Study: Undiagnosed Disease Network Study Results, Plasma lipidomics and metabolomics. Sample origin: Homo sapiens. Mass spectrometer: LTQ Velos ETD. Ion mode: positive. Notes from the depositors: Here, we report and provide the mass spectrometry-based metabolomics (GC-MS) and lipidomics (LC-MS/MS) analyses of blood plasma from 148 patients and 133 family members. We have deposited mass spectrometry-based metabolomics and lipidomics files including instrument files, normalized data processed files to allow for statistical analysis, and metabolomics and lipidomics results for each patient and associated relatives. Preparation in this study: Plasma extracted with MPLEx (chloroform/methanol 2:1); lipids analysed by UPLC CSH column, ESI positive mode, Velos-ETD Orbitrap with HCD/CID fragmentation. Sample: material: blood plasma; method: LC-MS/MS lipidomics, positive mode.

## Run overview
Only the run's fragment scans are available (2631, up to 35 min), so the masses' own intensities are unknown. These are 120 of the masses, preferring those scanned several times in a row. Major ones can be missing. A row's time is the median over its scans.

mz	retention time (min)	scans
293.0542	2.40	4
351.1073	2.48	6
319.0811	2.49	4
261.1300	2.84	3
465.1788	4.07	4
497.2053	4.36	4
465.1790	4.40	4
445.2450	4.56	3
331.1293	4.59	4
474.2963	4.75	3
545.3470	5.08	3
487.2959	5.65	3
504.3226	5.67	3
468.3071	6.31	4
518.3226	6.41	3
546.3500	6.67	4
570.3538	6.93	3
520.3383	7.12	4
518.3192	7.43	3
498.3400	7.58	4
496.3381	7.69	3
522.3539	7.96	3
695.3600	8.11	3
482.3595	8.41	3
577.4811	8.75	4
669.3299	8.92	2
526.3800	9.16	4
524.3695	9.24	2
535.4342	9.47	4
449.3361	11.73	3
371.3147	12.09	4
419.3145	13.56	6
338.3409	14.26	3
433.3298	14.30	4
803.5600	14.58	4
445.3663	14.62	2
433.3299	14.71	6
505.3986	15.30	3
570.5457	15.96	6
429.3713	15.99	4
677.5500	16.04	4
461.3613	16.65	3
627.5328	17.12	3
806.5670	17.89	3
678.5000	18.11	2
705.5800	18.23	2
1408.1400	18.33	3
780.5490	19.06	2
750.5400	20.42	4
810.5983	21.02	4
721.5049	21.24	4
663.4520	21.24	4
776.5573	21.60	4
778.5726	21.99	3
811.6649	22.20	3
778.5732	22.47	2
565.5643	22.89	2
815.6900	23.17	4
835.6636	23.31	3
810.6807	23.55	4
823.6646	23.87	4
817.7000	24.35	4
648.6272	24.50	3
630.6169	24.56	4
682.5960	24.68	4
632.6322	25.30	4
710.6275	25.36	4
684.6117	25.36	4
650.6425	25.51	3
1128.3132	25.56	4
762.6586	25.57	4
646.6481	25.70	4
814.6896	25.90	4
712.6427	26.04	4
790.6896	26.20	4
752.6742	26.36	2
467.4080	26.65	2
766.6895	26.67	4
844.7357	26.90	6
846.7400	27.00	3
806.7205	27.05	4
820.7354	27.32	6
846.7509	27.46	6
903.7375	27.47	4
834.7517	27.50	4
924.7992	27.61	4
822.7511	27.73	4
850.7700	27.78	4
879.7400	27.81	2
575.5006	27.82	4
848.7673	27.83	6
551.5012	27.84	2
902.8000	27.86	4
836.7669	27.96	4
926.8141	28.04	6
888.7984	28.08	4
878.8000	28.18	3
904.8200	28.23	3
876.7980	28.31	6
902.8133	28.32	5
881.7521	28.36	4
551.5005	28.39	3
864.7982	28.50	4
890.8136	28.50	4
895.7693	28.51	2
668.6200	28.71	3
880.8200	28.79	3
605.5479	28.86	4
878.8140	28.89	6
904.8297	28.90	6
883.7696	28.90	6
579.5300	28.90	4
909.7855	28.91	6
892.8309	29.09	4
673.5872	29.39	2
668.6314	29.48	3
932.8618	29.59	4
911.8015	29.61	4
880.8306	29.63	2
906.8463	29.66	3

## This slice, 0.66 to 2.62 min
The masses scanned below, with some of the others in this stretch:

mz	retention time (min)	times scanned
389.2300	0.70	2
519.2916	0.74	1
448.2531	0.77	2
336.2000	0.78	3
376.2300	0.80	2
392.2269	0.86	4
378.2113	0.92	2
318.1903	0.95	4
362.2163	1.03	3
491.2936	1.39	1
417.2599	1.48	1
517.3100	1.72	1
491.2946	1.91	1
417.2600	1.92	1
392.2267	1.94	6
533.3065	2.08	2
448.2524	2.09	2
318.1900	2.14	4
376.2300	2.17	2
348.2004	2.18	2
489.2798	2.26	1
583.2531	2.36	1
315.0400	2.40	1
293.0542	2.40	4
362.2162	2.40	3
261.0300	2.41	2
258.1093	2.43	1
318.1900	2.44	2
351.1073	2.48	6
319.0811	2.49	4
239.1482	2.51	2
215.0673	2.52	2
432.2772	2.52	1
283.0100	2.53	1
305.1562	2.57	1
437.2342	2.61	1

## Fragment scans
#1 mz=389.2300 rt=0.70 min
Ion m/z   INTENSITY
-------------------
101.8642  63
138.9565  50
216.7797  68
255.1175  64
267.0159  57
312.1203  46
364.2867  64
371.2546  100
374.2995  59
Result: Tentative composition C21H34NaO5+. A better scan would help confirm this.

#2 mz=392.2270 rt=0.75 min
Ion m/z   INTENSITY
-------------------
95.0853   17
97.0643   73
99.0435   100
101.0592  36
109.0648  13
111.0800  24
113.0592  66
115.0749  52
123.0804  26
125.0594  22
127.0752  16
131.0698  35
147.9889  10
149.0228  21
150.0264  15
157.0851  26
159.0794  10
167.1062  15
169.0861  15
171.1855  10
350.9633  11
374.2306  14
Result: Tentative composition C18H34NO8+. Confidence 0.64.
Assigned peaks: m/z 169.0861 C9H13O3+ | m/z 167.1062 C10H15O2+ | m/z 159.0794 C11H11O+ | m/z 157.0851 C8H13O3+ | m/z 149.0228 C8H5O3+ | m/z 131.0698 C6H11O3+ | m/z 127.0752 C7H11O2+ | m/z 125.0594 C7H9O2+ | m/z 123.0804 C8H11O+ | m/z 115.0749 C6H11O2+ | m/z 113.0592 C6H9O2+ | m/z 111.0800 C7H11O+ | m/z 109.0648 C7H9O+ | m/z 101.0592 C5H9O2+ | m/z 99.0435 C5H7O2+ | m/z 97.0643 C6H9O+ | m/z 95.0853 C7H11+

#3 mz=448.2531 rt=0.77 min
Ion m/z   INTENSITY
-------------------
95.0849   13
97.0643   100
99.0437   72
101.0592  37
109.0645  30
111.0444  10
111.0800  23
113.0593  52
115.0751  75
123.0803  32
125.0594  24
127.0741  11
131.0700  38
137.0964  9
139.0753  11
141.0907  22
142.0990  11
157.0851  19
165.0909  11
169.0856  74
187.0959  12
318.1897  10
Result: Tentative composition C21H38NO9+. Confidence 0.59.
Assigned peaks: m/z 318.1897 C15H28NO6+ loss of C6H10O3 | m/z 187.0959 C9H15O4+ | m/z 169.0856 C9H13O3+ | m/z 165.0909 C10H13O2+ | m/z 157.0851 C8H13O3+ | m/z 141.0907 C8H13O2+ | m/z 139.0753 C8H11O2+ | m/z 137.0964 C9H13O+ | m/z 131.0700 C6H11O3+ | m/z 127.0741 C7H11O2+ | m/z 125.0594 C7H9O2+ | m/z 123.0803 C8H11O+ | m/z 115.0751 C6H11O2+ | m/z 113.0593 C6H9O2+ | m/z 111.0800 C7H11O+ | m/z 111.0444 C6H7O2+ | m/z 109.0645 C7H9O+ | m/z 101.0592 C5H9O2+ | m/z 99.0437 C5H7O2+ | m/z 97.0643 C6H9O+ | m/z 95.0849 C7H11+

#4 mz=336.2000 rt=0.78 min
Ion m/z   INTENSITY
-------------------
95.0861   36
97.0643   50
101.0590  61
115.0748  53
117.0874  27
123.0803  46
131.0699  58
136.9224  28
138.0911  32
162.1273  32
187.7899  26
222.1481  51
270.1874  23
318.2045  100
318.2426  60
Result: Tentative composition C15H30NO7+. Another ion of the same compound would help confirm this. Confidence 0.59.
Assigned peaks: m/z 222.1481 C13H20NO2+ | m/z 162.1273 C11H16N+ | m/z 138.0911 C8H12NO+ | m/z 131.0699 C6H11O3+ | m/z 123.0803 C8H11O+ | m/z 115.0748 C6H11O2+ | m/z 101.0590 C5H9O2+ | m/z 97.0643 C6H9O+ | m/z 95.0861 C7H11+

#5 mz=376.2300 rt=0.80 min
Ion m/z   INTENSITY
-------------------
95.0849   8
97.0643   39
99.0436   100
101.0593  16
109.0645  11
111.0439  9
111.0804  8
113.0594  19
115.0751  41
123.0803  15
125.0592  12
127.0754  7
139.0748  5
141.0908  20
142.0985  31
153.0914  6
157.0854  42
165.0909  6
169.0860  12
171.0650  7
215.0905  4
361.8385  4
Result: Formula candidates: C16H35NNaO7+ 0.79. Top candidate: [M+Na]+ of C16H35NO7. Under C16H35NNaO7+: peaks explained: 171.0650 C8H11O4+, 169.0860 C9H13O3+, 165.0909 C10H13O2+, 157.0854 C8H13O3+, 153.0914 C9H13O2+, 141.0908 C8H13O2+, 139.0748 C8H11O2+, 127.0754 C7H11O2+, 125.0592 C7H9O2+, 123.0803 C8H11O+, 115.0751 C6H11O2+, 113.0594 C6H9O2+, 111.0804 C7H11O+, 111.0439 C6H7O2+, 109.0645 C7H9O+, 101.0593 C5H9O2+, 99.0436 C5H7O2+, 97.0643 C6H9O+, 95.0849 C7H11+.

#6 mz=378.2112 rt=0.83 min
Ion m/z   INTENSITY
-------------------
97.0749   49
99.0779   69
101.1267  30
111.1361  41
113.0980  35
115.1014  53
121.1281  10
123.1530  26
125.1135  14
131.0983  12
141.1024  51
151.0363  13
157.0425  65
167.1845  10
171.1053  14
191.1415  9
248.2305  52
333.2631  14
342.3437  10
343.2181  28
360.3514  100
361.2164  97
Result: Tentative composition C17H32NO8+. A better scan would help confirm this. Much of the strong signal is not assigned to this ion.

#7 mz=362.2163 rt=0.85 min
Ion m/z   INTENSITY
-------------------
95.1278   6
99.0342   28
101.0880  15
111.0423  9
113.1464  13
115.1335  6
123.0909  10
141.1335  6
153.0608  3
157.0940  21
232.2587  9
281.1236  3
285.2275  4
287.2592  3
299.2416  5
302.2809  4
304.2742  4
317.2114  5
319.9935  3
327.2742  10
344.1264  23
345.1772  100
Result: The ion is C17H32NO7+. A better scan would help confirm this.

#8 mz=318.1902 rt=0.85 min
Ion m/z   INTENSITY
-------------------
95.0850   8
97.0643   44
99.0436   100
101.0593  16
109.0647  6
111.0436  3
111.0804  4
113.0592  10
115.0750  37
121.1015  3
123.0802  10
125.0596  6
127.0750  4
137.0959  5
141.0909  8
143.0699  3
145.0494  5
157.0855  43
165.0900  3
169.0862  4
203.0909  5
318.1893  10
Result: C15H28NO6+; most likely C15H24O6 as [M+NH4]+. No structure assigned. Confidence 0.88.
Assigned peaks: m/z 318.1893 precursor | m/z 203.0909 C9H15O5+ loss of C6H13NO | m/z 169.0862 C9H13O3+ loss of C6H15NO3 | m/z 157.0855 C8H13O3+ loss of C7H15NO3 | m/z 145.0494 C6H9O4+ loss of C9H19NO2 | m/z 141.0909 C8H13O2+ loss of C7H15NO4 | m/z 137.0959 C9H13O+ loss of C6H15NO5 | m/z 127.0750 C7H11O2+ loss of C8H17NO4 | m/z 125.0596 C7H9O2+ loss of C8H19NO4 | m/z 123.0802 C8H11O+ loss of C7H17NO5 | m/z 115.0750 C6H11O2+ | m/z 113.0592 C6H9O2+ | m/z 111.0804 C7H11O+ | m/z 109.0647 C7H9O+ | m/z 101.0593 C5H9O2+ | m/z 99.0436 C5H7O2+ | m/z 97.0643 C6H9O+ | m/z 95.0850 C7H11+
Possible structures for C15H24O6 [M+NH4]+ (probability): CC=COC1C(C2COC(C)(C)O2)OC2OC(C)(C)OC21 11% | not listed 89%

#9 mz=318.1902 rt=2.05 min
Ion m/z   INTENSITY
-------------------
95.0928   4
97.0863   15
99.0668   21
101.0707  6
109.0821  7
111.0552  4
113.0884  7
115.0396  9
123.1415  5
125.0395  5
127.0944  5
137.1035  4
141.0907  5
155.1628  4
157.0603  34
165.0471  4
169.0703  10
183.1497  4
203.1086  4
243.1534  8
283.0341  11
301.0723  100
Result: The ion is C15H28NO6+. A better scan would help confirm this. Much of the strong signal is not assigned to this ion.

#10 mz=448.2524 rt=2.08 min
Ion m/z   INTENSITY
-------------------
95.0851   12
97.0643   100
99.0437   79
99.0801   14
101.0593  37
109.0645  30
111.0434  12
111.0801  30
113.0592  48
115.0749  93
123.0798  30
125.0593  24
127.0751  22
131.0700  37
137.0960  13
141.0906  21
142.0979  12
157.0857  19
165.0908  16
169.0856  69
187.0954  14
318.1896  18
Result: Tentative composition C21H38NO9+. Confidence 0.59.
Assigned peaks: m/z 318.1896 C15H28NO6+ loss of C6H10O3 | m/z 187.0954 C9H15O4+ | m/z 169.0856 C9H13O3+ | m/z 165.0908 C10H13O2+ | m/z 157.0857 C8H13O3+ | m/z 141.0906 C8H13O2+ | m/z 137.0960 C9H13O+ | m/z 131.0700 C6H11O3+ | m/z 127.0751 C7H11O2+ | m/z 125.0593 C7H9O2+ | m/z 123.0798 C8H11O+ | m/z 115.0749 C6H11O2+ | m/z 113.0592 C6H9O2+ | m/z 111.0801 C7H11O+ | m/z 111.0434 C6H7O2+ | m/z 109.0645 C7H9O+ | m/z 101.0593 C5H9O2+ | m/z 99.0801 C6H11O+ | m/z 99.0437 C5H7O2+ | m/z 97.0643 C6H9O+ | m/z 95.0851 C7H11+

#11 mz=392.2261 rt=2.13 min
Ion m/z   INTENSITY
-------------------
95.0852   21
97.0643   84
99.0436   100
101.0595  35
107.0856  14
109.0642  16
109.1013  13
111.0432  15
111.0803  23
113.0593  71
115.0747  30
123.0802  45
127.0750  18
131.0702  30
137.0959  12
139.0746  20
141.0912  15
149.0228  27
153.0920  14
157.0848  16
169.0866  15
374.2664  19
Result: Tentative composition C18H34NO8+. Confidence 0.64.
Assigned peaks: m/z 157.0848 C8H13O3+ | m/z 149.0228 C8H5O3+ | m/z 141.0912 C8H13O2+ | m/z 139.0746 C8H11O2+ | m/z 137.0959 C9H13O+ | m/z 131.0702 C6H11O3+ | m/z 127.0750 C7H11O2+ | m/z 123.0802 C8H11O+ | m/z 115.0747 C6H11O2+ | m/z 113.0593 C6H9O2+ | m/z 111.0803 C7H11O+ | m/z 111.0432 C6H7O2+ | m/z 109.1013 C8H13+ | m/z 109.0642 C7H9O+ | m/z 107.0856 C8H11+ | m/z 101.0595 C5H9O2+ | m/z 99.0436 C5H7O2+ | m/z 97.0643 C6H9O+ | m/z 95.0852 C7H11+

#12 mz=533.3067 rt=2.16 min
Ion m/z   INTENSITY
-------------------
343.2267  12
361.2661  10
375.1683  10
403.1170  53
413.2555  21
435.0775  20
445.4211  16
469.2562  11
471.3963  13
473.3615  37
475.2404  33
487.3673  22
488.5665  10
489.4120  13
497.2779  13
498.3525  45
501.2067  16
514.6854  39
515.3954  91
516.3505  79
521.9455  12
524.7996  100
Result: Tentative composition C30H45O8+. A better scan would help confirm this. Much of the strong signal is not assigned to this ion.

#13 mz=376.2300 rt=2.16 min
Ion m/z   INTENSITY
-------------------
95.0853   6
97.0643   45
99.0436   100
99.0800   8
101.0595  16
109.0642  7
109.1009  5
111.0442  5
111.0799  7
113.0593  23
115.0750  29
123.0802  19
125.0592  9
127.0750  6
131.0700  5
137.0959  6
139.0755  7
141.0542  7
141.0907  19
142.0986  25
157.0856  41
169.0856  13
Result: Formula candidates: C16H35NNaO7+ 0.76. Top candidate: [M+Na]+ of C16H35NO7. Under C16H35NNaO7+: fragment formulas: 169.0856 C9H13O3+, 157.0856 C8H13O3+, 141.0907 C8H13O2+, 141.0542 C7H9O3+, 139.0755 C8H11O2+, 137.0959 C9H13O+, 131.0700 C6H11O3+, 127.0750 C7H11O2+, 125.0592 C7H9O2+, 123.0802 C8H11O+, 115.0750 C6H11O2+, 113.0593 C6H9O2+, 111.0799 C7H11O+, 111.0442 C6H7O2+, 109.1009 C8H13+, 109.0642 C7H9O+, 101.0595 C5H9O2+, 99.0800 C6H11O+, 99.0436 C5H7O2+, 97.0643 C6H9O+, 95.0853 C7H11+.

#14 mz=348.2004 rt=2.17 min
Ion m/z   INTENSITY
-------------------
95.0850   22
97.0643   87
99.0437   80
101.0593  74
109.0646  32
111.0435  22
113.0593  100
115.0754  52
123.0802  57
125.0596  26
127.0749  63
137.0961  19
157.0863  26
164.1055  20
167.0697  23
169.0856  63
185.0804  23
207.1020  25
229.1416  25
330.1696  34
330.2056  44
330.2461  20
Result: C16H30NO7+; most likely C16H26O7 as [M+NH4]+. No structure assigned. Confidence 0.78.
Assigned peaks: m/z 185.0804 C9H13O4+ loss of C7H17NO3 | m/z 169.0856 C9H13O3+ loss of C7H17NO4 | m/z 167.0697 C9H11O3+ | m/z 157.0863 C8H13O3+ loss of C8H17NO4 | m/z 137.0961 C9H13O+ | m/z 127.0749 C7H11O2+ | m/z 125.0596 C7H9O2+ | m/z 123.0802 C8H11O+ | m/z 115.0754 C6H11O2+ | m/z 113.0593 C6H9O2+ | m/z 111.0435 C6H7O2+ | m/z 109.0646 C7H9O+ | m/z 101.0593 C5H9O2+ | m/z 99.0437 C5H7O2+ | m/z 97.0643 C6H9O+ | m/z 95.0850 C7H11+

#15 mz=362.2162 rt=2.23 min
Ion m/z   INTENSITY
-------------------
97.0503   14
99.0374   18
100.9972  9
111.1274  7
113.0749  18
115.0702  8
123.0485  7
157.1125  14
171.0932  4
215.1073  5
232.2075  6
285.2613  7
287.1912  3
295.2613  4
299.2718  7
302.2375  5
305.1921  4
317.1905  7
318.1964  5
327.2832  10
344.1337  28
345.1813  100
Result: The ion is C17H32NO7+. A better scan would help confirm this.

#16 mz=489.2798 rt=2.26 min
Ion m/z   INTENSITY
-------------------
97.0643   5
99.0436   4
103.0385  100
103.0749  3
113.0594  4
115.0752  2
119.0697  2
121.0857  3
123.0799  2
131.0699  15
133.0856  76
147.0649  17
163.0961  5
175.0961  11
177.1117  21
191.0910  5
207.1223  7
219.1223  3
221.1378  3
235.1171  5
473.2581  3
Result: Fragments with one fitting formula: 147.0649 C6H11O4+, 133.0856 C6H13O3+, 131.0699 C6H11O3+, 103.0385 C4H7O3+, 97.0643 C6H9O+. Commonly read as 133.0856 (polyethylene glycol unit), though other structures fit. Formula candidates: C23H41N2O9+ 0.34.

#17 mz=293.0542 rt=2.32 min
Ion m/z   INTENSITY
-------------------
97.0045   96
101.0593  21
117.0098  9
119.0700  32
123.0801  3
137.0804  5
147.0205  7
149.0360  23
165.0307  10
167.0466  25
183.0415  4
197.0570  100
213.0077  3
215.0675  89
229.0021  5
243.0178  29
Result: Likely inorganic or metal-containing ion. A better scan would help confirm this. Confidence 0.78.

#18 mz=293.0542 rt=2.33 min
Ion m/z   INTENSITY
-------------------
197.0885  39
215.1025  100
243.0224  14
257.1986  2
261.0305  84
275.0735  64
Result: Likely inorganic or metal-containing ion. A better scan would help confirm this. Confidence 0.78.

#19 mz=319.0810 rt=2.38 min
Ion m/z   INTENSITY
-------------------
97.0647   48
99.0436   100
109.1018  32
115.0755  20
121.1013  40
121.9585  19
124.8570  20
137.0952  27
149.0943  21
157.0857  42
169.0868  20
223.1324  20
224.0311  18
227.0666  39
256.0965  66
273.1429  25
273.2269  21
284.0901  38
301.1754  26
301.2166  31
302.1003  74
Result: Fragments with one fitting formula: 115.0755 C6H11O2+, 99.0436 C5H7O2+, 97.0647 C6H9O+.

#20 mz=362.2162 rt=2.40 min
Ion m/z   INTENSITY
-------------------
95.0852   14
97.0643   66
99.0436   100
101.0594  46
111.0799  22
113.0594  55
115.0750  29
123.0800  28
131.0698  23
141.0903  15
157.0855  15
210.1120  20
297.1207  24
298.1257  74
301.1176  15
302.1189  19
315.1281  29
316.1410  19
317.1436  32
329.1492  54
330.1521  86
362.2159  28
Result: The ion is C17H32NO7+. A better scan would help confirm this. Confidence 0.95.
Assigned peaks: m/z 362.2159 precursor | m/z 157.0855 C8H13O3+ | m/z 141.0903 C8H13O2+ | m/z 131.0698 C6H11O3+ | m/z 123.0800 C8H11O+ | m/z 115.0750 C6H11O2+ | m/z 113.0594 C6H9O2+ | m/z 111.0799 C7H11O+ | m/z 101.0594 C5H9O2+ | m/z 99.0436 C5H7O2+ | m/z 97.0643 C6H9O+ | m/z 95.0852 C7H11+
Possible structures for C17H28O7 [M+NH4]+ (probability): [6-oxo-6-(2-prop-2-enoyloxyethoxy)hexyl] 6-hydroxyhexanoate, C=CC(=O)OCCOC(=O)CCCCCOC(=O)CCCCCO 10% | C=CC(=O)OCCCOC(C1COC(C)(C)O1)C1COC(C)(C)O1 4% | not listed 86%

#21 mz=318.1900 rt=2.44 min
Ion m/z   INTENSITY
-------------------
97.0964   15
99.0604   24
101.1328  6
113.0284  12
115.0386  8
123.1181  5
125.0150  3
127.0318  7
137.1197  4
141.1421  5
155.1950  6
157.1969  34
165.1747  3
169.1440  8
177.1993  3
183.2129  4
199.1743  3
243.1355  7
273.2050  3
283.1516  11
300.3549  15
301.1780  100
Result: The ion is C15H28NO6+. A better scan would help confirm this. Much of the strong signal is not assigned to this ion.

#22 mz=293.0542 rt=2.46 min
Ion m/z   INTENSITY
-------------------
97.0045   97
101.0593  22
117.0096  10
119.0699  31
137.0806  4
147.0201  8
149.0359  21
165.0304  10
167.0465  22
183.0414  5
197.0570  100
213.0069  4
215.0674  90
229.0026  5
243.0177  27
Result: Likely inorganic or metal-containing ion. A better scan would help confirm this. Confidence 0.78.

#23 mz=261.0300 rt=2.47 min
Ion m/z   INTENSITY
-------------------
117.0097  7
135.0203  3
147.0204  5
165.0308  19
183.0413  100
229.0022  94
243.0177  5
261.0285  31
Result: Likely metal adduct ion. Confidence 0.72.

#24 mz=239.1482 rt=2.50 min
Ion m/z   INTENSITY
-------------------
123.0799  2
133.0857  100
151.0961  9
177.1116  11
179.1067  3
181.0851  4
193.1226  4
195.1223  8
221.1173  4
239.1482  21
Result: [M+H]+ of C10H22O6, probably pentaethylene glycol, OCCOCCOCCOCCOCCO. Confidence 0.89. Likely class: Organooxygen compounds.
Assigned peaks: m/z 239.1482 precursor | m/z 195.1223 C8H19O5+ loss of C2H4O | m/z 177.1116 C8H17O4+ (*CCOCCOCCOCCO) | m/z 151.0961 C6H15O4+ (*OCCOCCOCCO) | m/z 133.0857 C6H13O3+ (*CCOCCOCCO)
Possible structures for C10H22O6 [M+H]+ (probability): pentaethylene glycol, OCCOCCOCCOCCOCCO 89% | not listed 11%

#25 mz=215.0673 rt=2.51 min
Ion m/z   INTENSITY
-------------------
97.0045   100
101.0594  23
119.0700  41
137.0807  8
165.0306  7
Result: Tentative composition C6H16O6P+. Confidence 0.68. Likely class: Organic phosphonic acids and derivatives.
Assigned peaks: m/z 165.0306 C5H10O4P+ | m/z 119.0700 C5H11O3+ loss of CH5O3P | m/z 101.0594 C5H9O2+ | m/z 97.0045 CH6O3P+ loss of C5H10O3

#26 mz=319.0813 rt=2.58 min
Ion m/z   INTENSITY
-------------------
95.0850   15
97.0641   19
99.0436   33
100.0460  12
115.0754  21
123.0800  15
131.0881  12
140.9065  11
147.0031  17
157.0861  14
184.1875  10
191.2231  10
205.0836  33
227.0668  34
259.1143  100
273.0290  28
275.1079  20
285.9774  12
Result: Fragments with one fitting formula: 123.0800 C8H11O+, 115.0754 C6H11O2+, 99.0436 C5H7O2+, 95.0850 C7H11+.

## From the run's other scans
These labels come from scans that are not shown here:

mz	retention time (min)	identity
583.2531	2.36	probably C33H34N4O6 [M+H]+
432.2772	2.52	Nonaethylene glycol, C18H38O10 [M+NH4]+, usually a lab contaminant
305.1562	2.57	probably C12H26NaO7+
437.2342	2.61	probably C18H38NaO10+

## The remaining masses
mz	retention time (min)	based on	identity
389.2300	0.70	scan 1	tentatively C21H34NaO5+
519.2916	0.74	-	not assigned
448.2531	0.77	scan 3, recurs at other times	tentatively C21H38NO9+ (perhaps background, or a peak's tail)
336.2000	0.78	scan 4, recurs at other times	tentatively C15H30NO7+ (perhaps background, or a peak's tail)
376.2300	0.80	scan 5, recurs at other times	not assigned (perhaps background, or a peak's tail)
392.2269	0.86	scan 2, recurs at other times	tentatively C18H34NO8+ (perhaps background, or a peak's tail)
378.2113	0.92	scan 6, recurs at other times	tentatively C17H32NO8+ (the spectrum may be mixed) (perhaps background, or a peak's tail)
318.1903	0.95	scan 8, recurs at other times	probably C15H24O6 [M+NH4]+ (perhaps background, or a peak's tail)
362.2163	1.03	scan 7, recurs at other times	probably C17H32NO7+ (perhaps background, or a peak's tail)
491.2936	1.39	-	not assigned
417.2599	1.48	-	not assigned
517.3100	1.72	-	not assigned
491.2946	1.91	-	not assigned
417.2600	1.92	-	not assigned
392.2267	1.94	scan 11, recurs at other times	tentatively C18H34NO8+ (perhaps background, or a peak's tail)
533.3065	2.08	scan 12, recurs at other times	tentatively C30H45O8+ (the spectrum may be mixed) (perhaps background, or a peak's tail)
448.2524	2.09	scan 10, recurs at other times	tentatively C21H38NO9+ (perhaps background, or a peak's tail)
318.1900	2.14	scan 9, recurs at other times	probably C15H28NO6+ (the spectrum may be mixed) (perhaps background, or a peak's tail)
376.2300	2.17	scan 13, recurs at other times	not assigned (perhaps background, or a peak's tail)
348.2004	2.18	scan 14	probably C16H26O7 [M+NH4]+
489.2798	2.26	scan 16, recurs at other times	not assigned (perhaps background, or a peak's tail)
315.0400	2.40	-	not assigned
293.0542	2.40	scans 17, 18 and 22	probably an inorganic or metal-containing ion
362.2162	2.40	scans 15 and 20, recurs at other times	probably C17H32NO7+ (perhaps background, or a peak's tail)
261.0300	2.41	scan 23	probably a metal adduct ion
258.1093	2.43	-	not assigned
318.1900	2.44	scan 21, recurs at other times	probably C15H28NO6+ (the spectrum may be mixed) (perhaps background, or a peak's tail)
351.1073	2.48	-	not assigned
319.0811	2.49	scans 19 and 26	not assigned
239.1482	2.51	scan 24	likely pentaethylene glycol, C10H22O6 [M+H]+, usually a lab contaminant
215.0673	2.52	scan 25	tentatively C6H16O6P+
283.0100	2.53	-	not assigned